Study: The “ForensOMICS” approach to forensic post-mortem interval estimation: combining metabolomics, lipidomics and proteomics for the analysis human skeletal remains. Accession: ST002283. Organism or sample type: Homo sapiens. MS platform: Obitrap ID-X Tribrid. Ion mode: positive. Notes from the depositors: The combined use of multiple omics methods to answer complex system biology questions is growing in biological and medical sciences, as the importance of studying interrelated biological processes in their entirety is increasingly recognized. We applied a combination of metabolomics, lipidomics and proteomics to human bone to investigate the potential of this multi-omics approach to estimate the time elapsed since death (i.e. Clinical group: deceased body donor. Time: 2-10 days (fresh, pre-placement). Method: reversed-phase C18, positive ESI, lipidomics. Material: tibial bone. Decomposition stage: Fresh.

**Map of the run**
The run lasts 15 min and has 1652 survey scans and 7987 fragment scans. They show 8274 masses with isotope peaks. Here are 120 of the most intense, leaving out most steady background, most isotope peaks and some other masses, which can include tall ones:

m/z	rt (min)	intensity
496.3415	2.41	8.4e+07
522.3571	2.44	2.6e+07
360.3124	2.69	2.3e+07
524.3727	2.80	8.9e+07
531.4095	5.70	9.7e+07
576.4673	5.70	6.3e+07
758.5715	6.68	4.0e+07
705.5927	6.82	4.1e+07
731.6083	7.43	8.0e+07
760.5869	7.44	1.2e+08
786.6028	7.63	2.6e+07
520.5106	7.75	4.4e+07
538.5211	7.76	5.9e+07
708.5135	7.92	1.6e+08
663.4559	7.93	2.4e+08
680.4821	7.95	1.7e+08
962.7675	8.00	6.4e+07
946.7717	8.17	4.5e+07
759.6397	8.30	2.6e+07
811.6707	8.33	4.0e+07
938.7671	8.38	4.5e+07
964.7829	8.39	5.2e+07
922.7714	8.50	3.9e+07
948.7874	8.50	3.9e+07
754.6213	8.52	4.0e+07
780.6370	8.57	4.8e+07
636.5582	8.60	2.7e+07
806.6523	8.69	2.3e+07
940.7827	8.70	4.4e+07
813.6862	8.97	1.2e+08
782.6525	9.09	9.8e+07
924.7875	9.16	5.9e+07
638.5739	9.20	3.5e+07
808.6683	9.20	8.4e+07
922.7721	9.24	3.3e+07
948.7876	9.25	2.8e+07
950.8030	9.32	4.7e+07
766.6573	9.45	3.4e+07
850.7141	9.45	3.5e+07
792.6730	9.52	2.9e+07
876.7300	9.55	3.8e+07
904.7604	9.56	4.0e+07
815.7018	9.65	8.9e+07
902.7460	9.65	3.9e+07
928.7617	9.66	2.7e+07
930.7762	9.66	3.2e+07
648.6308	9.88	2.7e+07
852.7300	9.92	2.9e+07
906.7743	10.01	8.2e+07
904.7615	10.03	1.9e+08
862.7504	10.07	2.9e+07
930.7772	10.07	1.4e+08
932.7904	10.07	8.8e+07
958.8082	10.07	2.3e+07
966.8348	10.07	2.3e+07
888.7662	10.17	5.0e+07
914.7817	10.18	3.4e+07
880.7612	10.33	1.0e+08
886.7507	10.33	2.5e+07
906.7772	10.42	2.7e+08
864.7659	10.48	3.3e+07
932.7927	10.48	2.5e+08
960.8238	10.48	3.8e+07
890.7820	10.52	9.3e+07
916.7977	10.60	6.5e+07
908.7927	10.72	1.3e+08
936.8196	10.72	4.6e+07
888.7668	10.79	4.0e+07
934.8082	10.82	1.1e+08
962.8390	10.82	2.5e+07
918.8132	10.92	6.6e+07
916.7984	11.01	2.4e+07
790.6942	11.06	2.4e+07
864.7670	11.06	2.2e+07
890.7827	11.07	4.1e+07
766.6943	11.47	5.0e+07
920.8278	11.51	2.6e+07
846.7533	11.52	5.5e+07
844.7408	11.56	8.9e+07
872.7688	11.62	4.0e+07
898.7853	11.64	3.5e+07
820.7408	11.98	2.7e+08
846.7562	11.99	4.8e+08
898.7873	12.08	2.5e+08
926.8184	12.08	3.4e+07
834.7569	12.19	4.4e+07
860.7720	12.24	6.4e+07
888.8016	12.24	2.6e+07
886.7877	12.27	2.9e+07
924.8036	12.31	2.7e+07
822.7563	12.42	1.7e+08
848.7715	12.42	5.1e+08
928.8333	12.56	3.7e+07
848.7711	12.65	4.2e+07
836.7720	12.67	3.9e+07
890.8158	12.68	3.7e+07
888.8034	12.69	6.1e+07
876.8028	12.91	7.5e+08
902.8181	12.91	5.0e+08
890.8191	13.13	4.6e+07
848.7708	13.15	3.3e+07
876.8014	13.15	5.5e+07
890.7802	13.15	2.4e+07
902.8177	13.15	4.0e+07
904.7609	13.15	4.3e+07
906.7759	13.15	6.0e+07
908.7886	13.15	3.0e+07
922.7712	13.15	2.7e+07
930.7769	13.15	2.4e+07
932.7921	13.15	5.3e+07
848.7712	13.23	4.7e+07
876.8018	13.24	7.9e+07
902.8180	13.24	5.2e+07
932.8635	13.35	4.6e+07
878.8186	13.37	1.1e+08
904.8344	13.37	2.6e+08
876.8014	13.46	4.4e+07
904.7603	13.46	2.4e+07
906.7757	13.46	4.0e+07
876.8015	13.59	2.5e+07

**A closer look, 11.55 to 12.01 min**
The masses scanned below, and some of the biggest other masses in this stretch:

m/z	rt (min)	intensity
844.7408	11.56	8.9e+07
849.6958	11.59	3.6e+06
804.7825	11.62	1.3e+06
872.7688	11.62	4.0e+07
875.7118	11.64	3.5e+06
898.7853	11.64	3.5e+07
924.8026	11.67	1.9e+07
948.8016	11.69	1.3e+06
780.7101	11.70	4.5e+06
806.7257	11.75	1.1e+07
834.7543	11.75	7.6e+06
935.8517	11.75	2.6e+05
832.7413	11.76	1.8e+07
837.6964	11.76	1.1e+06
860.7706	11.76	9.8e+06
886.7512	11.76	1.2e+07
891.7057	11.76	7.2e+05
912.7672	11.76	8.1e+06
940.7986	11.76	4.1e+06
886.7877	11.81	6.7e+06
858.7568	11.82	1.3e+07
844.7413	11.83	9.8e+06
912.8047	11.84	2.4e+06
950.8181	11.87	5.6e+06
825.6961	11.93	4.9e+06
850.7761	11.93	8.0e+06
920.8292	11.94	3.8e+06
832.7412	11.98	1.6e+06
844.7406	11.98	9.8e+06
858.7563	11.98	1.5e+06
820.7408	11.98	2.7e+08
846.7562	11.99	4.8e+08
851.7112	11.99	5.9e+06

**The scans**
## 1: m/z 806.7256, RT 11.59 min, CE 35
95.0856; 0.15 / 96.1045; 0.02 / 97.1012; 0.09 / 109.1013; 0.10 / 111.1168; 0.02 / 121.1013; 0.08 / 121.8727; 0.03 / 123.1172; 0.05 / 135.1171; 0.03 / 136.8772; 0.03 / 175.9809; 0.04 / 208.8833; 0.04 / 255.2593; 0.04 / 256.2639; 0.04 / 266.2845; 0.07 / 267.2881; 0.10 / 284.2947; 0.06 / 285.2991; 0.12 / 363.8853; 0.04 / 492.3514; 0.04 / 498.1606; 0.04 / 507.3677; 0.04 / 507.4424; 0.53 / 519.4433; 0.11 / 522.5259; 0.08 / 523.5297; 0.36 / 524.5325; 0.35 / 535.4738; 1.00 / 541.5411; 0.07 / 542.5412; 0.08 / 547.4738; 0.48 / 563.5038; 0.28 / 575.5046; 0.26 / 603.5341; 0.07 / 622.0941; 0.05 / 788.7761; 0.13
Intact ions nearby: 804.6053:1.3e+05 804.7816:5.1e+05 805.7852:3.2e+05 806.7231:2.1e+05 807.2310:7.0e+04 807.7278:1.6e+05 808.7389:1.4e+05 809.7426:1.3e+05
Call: [M+NH4]+ of TG 47:2, C50H92O6 (rule-based lipid annotation).

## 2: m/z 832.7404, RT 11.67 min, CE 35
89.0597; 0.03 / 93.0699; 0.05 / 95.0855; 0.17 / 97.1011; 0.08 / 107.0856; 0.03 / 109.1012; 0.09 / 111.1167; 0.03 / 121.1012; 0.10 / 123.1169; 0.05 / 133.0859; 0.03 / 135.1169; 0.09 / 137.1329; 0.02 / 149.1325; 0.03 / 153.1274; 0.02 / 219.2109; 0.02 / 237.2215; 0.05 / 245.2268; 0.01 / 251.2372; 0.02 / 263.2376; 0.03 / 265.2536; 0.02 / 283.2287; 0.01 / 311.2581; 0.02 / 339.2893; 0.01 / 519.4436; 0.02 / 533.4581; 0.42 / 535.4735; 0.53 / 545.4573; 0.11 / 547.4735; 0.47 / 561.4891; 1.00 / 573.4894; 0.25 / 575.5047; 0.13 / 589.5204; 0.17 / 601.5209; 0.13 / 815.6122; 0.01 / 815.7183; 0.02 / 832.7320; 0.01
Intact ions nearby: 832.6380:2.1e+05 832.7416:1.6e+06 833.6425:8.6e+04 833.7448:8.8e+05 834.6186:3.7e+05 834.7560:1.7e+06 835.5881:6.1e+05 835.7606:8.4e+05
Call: Fragments: 561.4891 C36H65O4+, 547.4735 C35H63O4+, 535.4735 C34H63O4+, 533.4581 C34H61O4+. triacylglycerol; TG 49:3; C52H94O6; [M+NH4]+.

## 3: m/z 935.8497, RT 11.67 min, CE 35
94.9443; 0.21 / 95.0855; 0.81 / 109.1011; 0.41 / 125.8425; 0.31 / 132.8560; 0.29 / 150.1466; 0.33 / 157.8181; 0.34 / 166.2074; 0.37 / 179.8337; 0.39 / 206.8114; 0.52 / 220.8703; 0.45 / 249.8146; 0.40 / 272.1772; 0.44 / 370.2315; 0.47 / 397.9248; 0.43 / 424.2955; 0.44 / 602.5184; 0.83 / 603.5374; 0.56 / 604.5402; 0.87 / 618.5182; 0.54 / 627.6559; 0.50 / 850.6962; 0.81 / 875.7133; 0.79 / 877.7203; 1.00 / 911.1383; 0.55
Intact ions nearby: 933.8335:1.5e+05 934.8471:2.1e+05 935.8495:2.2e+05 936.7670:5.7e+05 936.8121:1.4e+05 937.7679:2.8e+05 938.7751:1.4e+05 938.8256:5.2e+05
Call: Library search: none. No formula scored well. By mass alone: 109.1011 C8H13+, 95.0855 C7H11+.

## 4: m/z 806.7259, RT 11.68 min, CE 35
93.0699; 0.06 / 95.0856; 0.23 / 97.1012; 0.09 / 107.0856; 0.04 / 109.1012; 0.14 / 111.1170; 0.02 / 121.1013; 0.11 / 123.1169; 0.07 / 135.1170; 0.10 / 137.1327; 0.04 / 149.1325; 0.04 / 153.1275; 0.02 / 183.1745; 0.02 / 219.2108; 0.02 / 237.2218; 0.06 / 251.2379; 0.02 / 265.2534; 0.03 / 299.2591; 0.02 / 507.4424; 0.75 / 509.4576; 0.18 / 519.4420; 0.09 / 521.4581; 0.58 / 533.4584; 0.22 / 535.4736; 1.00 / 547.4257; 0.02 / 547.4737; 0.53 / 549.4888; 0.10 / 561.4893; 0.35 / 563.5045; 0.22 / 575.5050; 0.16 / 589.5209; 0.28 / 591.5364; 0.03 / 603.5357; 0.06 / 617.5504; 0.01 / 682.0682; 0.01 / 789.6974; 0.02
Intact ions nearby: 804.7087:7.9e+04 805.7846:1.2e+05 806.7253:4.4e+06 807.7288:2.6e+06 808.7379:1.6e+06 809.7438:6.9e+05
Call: Assigned product ions: 535.4736 C34H63O4+, 507.4424 C32H59O4+. [M+NH4]+ of TG 47:2, C50H92O6 (rule-based lipid annotation).

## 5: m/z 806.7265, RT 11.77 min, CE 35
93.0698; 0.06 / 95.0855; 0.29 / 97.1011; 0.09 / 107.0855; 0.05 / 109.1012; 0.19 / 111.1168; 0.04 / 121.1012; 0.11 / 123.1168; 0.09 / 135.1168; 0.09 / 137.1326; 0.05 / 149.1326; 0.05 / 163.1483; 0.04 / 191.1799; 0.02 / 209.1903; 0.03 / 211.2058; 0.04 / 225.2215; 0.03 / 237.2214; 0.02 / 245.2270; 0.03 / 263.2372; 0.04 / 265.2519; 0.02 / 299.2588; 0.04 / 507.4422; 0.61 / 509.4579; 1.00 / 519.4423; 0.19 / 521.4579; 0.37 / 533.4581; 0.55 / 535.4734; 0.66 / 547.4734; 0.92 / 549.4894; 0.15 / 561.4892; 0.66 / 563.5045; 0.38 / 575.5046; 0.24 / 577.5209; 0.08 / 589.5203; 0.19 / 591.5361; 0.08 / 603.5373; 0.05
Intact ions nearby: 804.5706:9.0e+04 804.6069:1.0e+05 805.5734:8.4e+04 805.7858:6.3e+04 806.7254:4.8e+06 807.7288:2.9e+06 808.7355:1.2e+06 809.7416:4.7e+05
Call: Level 3: TG 47:2 | C50H92O6 | [M+NH4]+. Only the total of carbons and double bonds is known.

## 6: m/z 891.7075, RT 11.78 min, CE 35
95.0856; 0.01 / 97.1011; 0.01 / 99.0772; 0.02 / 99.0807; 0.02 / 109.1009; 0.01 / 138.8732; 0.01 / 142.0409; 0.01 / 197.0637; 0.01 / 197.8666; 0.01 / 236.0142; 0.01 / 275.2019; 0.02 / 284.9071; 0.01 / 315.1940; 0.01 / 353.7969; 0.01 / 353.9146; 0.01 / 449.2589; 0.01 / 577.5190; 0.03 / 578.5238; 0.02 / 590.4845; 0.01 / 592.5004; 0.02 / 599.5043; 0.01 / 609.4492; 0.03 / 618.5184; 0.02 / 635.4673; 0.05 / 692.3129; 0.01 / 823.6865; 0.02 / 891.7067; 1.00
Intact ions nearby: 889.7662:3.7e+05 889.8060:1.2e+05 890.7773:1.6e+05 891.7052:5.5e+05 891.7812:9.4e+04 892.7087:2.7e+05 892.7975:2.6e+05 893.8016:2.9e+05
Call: Best ion formula, uncertain: C55H96NaO7+.

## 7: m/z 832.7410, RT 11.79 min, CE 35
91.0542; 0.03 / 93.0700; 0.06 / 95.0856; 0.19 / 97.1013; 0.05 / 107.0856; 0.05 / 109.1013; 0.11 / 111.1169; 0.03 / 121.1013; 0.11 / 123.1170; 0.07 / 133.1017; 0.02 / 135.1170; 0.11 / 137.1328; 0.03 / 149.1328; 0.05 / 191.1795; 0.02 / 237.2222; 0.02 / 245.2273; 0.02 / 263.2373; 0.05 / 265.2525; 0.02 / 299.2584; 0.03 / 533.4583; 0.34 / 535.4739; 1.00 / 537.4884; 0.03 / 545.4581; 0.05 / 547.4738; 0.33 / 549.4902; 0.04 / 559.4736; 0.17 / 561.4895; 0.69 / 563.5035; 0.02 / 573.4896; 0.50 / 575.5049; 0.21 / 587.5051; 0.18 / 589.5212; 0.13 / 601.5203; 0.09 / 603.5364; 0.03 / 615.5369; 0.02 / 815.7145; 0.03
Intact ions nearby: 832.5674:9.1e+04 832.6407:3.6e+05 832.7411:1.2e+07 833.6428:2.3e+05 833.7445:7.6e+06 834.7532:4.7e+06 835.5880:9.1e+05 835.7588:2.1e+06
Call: Fragments: 561.4895 C36H65O4+, 535.4739 C34H63O4+. triacylglycerol; TG 49:3; C52H94O6; [M+NH4]+.

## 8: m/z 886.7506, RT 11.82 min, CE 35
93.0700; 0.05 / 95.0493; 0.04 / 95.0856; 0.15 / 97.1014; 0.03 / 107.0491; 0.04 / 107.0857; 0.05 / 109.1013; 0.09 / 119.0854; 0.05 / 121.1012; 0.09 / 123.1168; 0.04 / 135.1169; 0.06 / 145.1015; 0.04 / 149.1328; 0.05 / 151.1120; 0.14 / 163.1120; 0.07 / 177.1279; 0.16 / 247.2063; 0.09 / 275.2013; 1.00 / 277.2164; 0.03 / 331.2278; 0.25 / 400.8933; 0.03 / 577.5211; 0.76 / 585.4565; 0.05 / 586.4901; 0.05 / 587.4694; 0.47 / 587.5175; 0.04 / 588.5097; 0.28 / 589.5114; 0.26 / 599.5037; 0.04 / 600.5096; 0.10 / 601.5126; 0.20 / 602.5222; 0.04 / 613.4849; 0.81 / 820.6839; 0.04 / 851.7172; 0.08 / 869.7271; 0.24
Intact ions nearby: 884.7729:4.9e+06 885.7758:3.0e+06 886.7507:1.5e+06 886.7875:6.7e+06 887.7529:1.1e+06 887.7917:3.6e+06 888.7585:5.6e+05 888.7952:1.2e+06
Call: Fragment formulas: 613.4849 C39H65O5+, 577.5211 C37H69O4+, 275.2013 C18H27O2+. Best ion formula, uncertain: C55H100NO7+. The spectrum may be mixed.

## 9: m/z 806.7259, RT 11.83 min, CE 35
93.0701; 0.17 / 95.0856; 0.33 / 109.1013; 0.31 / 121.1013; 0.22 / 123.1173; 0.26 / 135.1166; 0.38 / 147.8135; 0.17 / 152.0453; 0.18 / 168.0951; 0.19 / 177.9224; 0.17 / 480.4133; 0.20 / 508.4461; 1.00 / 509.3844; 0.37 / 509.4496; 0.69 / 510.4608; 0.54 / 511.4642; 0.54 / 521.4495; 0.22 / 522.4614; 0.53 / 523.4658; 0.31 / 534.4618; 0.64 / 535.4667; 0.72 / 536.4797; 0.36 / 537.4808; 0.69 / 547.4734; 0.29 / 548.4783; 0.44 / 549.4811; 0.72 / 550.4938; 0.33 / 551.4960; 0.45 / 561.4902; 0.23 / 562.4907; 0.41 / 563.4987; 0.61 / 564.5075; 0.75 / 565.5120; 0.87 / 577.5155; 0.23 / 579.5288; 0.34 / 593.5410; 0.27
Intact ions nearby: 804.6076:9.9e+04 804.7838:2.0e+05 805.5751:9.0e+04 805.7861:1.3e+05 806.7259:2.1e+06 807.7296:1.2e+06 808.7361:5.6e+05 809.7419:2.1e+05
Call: Assigned product ions: 561.4902 C36H65O4+, 547.4734 C35H63O4+, 509.3844 C30H53O6+, 123.1173 C9H15+, 109.1013 C8H13+, 95.0856 C7H11+. Composition C50H96NO6+; not identified further.

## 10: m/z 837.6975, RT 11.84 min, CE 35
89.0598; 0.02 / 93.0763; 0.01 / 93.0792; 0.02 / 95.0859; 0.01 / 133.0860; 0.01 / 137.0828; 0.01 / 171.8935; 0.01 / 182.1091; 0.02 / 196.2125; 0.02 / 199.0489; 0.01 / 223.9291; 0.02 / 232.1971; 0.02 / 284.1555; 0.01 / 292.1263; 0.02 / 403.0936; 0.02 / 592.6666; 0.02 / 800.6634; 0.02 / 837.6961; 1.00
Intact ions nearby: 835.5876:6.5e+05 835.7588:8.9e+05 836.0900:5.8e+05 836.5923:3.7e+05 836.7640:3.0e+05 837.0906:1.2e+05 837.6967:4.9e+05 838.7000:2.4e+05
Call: Comes out with scan 2, and together they fit one molecule, C52H94O6, as [M+NH4]+ there and [M+Na]+ here. Without that clue: Best ion formula, uncertain: C54H93O6+. This scan alone may not settle the call.

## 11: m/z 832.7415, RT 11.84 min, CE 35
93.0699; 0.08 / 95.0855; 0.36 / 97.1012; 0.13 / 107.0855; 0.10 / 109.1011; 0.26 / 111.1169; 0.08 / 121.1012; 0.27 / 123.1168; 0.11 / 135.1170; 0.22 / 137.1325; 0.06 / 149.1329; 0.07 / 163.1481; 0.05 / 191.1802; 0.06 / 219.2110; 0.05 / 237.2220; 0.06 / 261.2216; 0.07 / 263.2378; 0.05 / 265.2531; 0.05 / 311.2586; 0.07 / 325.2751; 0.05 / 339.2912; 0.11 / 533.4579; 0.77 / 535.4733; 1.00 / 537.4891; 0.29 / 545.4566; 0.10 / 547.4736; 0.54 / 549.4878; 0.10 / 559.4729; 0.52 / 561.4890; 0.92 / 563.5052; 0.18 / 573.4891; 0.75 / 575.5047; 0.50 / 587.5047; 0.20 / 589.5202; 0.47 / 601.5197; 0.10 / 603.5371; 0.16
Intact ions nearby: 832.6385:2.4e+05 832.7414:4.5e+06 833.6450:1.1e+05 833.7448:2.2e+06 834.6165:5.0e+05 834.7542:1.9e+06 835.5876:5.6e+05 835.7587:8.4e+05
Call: Level 3: TG 49:3 | C52H94O6 | [M+NH4]+. Sum composition; the individual chains are not resolved.

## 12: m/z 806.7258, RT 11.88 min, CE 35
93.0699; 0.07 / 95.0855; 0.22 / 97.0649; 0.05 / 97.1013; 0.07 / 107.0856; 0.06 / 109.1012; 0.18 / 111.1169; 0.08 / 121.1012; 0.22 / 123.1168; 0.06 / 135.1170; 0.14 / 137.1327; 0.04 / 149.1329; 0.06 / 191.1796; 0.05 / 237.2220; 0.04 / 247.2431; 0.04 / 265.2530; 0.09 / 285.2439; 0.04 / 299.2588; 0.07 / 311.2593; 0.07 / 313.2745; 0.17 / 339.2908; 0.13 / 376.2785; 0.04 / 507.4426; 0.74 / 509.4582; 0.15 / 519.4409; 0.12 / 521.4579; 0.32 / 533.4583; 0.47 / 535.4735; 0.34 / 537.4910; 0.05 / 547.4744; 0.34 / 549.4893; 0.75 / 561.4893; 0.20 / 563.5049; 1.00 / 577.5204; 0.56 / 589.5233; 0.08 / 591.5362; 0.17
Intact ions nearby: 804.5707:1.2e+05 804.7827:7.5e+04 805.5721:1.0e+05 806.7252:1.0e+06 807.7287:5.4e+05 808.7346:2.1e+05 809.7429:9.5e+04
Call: Fragment formulas: 577.5204 C37H69O4+, 563.5049 C36H67O4+, 549.4893 C35H65O4+, 507.4426 C32H59O4+. triacylglycerol; TG 47:2; C50H92O6; [M+NH4]+. Only the total of carbons and double bonds is known.

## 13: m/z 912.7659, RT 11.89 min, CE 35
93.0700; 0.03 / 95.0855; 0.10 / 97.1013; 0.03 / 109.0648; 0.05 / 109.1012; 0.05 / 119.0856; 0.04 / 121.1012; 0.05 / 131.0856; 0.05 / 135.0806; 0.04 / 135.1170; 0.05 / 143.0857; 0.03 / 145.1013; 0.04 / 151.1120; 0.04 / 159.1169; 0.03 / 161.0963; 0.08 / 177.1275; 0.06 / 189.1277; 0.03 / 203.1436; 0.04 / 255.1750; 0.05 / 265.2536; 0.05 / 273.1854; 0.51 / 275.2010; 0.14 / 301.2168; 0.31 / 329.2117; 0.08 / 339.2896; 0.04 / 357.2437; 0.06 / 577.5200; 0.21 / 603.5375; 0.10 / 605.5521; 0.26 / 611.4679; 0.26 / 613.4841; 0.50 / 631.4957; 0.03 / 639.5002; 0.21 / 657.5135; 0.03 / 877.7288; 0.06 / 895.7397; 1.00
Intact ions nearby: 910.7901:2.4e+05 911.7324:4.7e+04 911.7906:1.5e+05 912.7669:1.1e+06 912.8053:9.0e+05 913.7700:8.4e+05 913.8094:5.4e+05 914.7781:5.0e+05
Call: Fragments: 895.7397 C57H99O7+, 273.1854 C18H25O2+. Best ion formula, uncertain: C57H102NO7+.

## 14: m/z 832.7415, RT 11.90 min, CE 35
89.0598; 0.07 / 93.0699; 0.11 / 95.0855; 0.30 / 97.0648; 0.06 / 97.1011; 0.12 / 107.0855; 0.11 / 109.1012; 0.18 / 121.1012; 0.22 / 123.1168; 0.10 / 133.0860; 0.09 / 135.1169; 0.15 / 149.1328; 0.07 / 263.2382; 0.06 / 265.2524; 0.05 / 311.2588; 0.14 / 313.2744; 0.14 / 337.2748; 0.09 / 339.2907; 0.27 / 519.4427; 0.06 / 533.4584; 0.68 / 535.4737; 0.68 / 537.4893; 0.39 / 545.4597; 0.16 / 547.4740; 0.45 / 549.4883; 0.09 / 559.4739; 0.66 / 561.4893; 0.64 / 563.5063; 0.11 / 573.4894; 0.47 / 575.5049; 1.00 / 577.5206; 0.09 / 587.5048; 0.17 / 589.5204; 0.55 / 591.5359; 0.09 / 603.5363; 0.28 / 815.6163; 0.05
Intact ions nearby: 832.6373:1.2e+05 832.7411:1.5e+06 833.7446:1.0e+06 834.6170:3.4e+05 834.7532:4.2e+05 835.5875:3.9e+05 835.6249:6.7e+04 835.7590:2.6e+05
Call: Fragment formulas: 575.5049 C37H67O4+, 559.4739 C36H63O4+, 535.4737 C34H63O4+, 533.4584 C34H61O4+. triacylglycerol; TG 49:3; C52H94O6; [M+NH4]+. Only the total of carbons and double bonds is known.

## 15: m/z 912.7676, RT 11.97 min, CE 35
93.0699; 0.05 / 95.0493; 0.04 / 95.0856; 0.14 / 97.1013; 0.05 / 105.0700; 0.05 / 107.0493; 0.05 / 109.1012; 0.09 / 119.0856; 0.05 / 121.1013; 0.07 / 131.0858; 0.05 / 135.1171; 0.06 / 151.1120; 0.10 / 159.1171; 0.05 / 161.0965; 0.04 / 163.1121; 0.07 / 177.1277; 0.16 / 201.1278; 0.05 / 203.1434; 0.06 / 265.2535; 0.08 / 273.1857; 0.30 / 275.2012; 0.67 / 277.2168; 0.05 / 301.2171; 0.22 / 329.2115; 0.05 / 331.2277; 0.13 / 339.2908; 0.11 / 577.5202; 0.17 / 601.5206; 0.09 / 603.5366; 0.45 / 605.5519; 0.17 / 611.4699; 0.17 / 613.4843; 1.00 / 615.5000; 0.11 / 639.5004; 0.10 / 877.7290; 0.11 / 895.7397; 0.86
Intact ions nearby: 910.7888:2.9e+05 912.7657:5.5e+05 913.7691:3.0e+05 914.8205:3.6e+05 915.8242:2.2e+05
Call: Fragment formulas: 895.7397 C57H99O7+, 613.4843 C39H65O5+. Best ion formula, uncertain: C57H102NO7+.

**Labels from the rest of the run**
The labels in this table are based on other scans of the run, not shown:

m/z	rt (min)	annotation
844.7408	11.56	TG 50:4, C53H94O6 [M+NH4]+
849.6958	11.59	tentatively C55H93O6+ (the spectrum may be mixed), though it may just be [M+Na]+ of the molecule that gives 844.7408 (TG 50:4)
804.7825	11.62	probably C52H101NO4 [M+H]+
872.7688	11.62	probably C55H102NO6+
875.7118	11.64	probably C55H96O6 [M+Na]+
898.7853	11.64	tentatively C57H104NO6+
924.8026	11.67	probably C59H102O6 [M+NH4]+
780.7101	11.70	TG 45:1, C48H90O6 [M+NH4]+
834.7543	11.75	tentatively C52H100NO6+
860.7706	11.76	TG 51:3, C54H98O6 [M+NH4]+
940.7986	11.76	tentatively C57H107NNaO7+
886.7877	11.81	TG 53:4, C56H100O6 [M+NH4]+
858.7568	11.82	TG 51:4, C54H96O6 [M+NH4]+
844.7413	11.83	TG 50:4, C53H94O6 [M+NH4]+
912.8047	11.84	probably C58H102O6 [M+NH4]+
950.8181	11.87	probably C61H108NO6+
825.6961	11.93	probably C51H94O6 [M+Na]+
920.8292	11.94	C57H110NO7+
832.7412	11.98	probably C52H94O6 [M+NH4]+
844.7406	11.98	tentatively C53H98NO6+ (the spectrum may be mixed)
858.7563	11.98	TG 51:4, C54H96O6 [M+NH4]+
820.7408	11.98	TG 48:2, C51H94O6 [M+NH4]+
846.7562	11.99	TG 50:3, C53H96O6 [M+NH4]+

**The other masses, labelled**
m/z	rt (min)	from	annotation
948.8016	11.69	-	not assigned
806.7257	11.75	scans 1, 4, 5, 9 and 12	TG 47:2, C50H92O6 [M+NH4]+
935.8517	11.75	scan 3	not assigned
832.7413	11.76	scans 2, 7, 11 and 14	TG 49:3, C52H94O6 [M+NH4]+
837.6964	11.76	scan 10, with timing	tentatively C54H93O6+, though it may just be [M+Na]+ of the molecule that gives 832.7413 (TG 49:3)
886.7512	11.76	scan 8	tentatively C55H100NO7+ (the spectrum may be mixed)
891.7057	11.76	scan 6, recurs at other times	tentatively C55H96NaO7+ (perhaps background, or a peak's tail)
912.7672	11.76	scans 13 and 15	tentatively C57H102NO7+
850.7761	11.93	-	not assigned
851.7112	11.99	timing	probably [M+Na]+ of the molecule that gives 846.7562 (TG 50:3)

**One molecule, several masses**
- At 11.99 min, 2 masses probably come from one molecule, TG 50:3 (C53H96O6): 846.7562 [M+NH4]+ and 851.7112 [M+Na]+.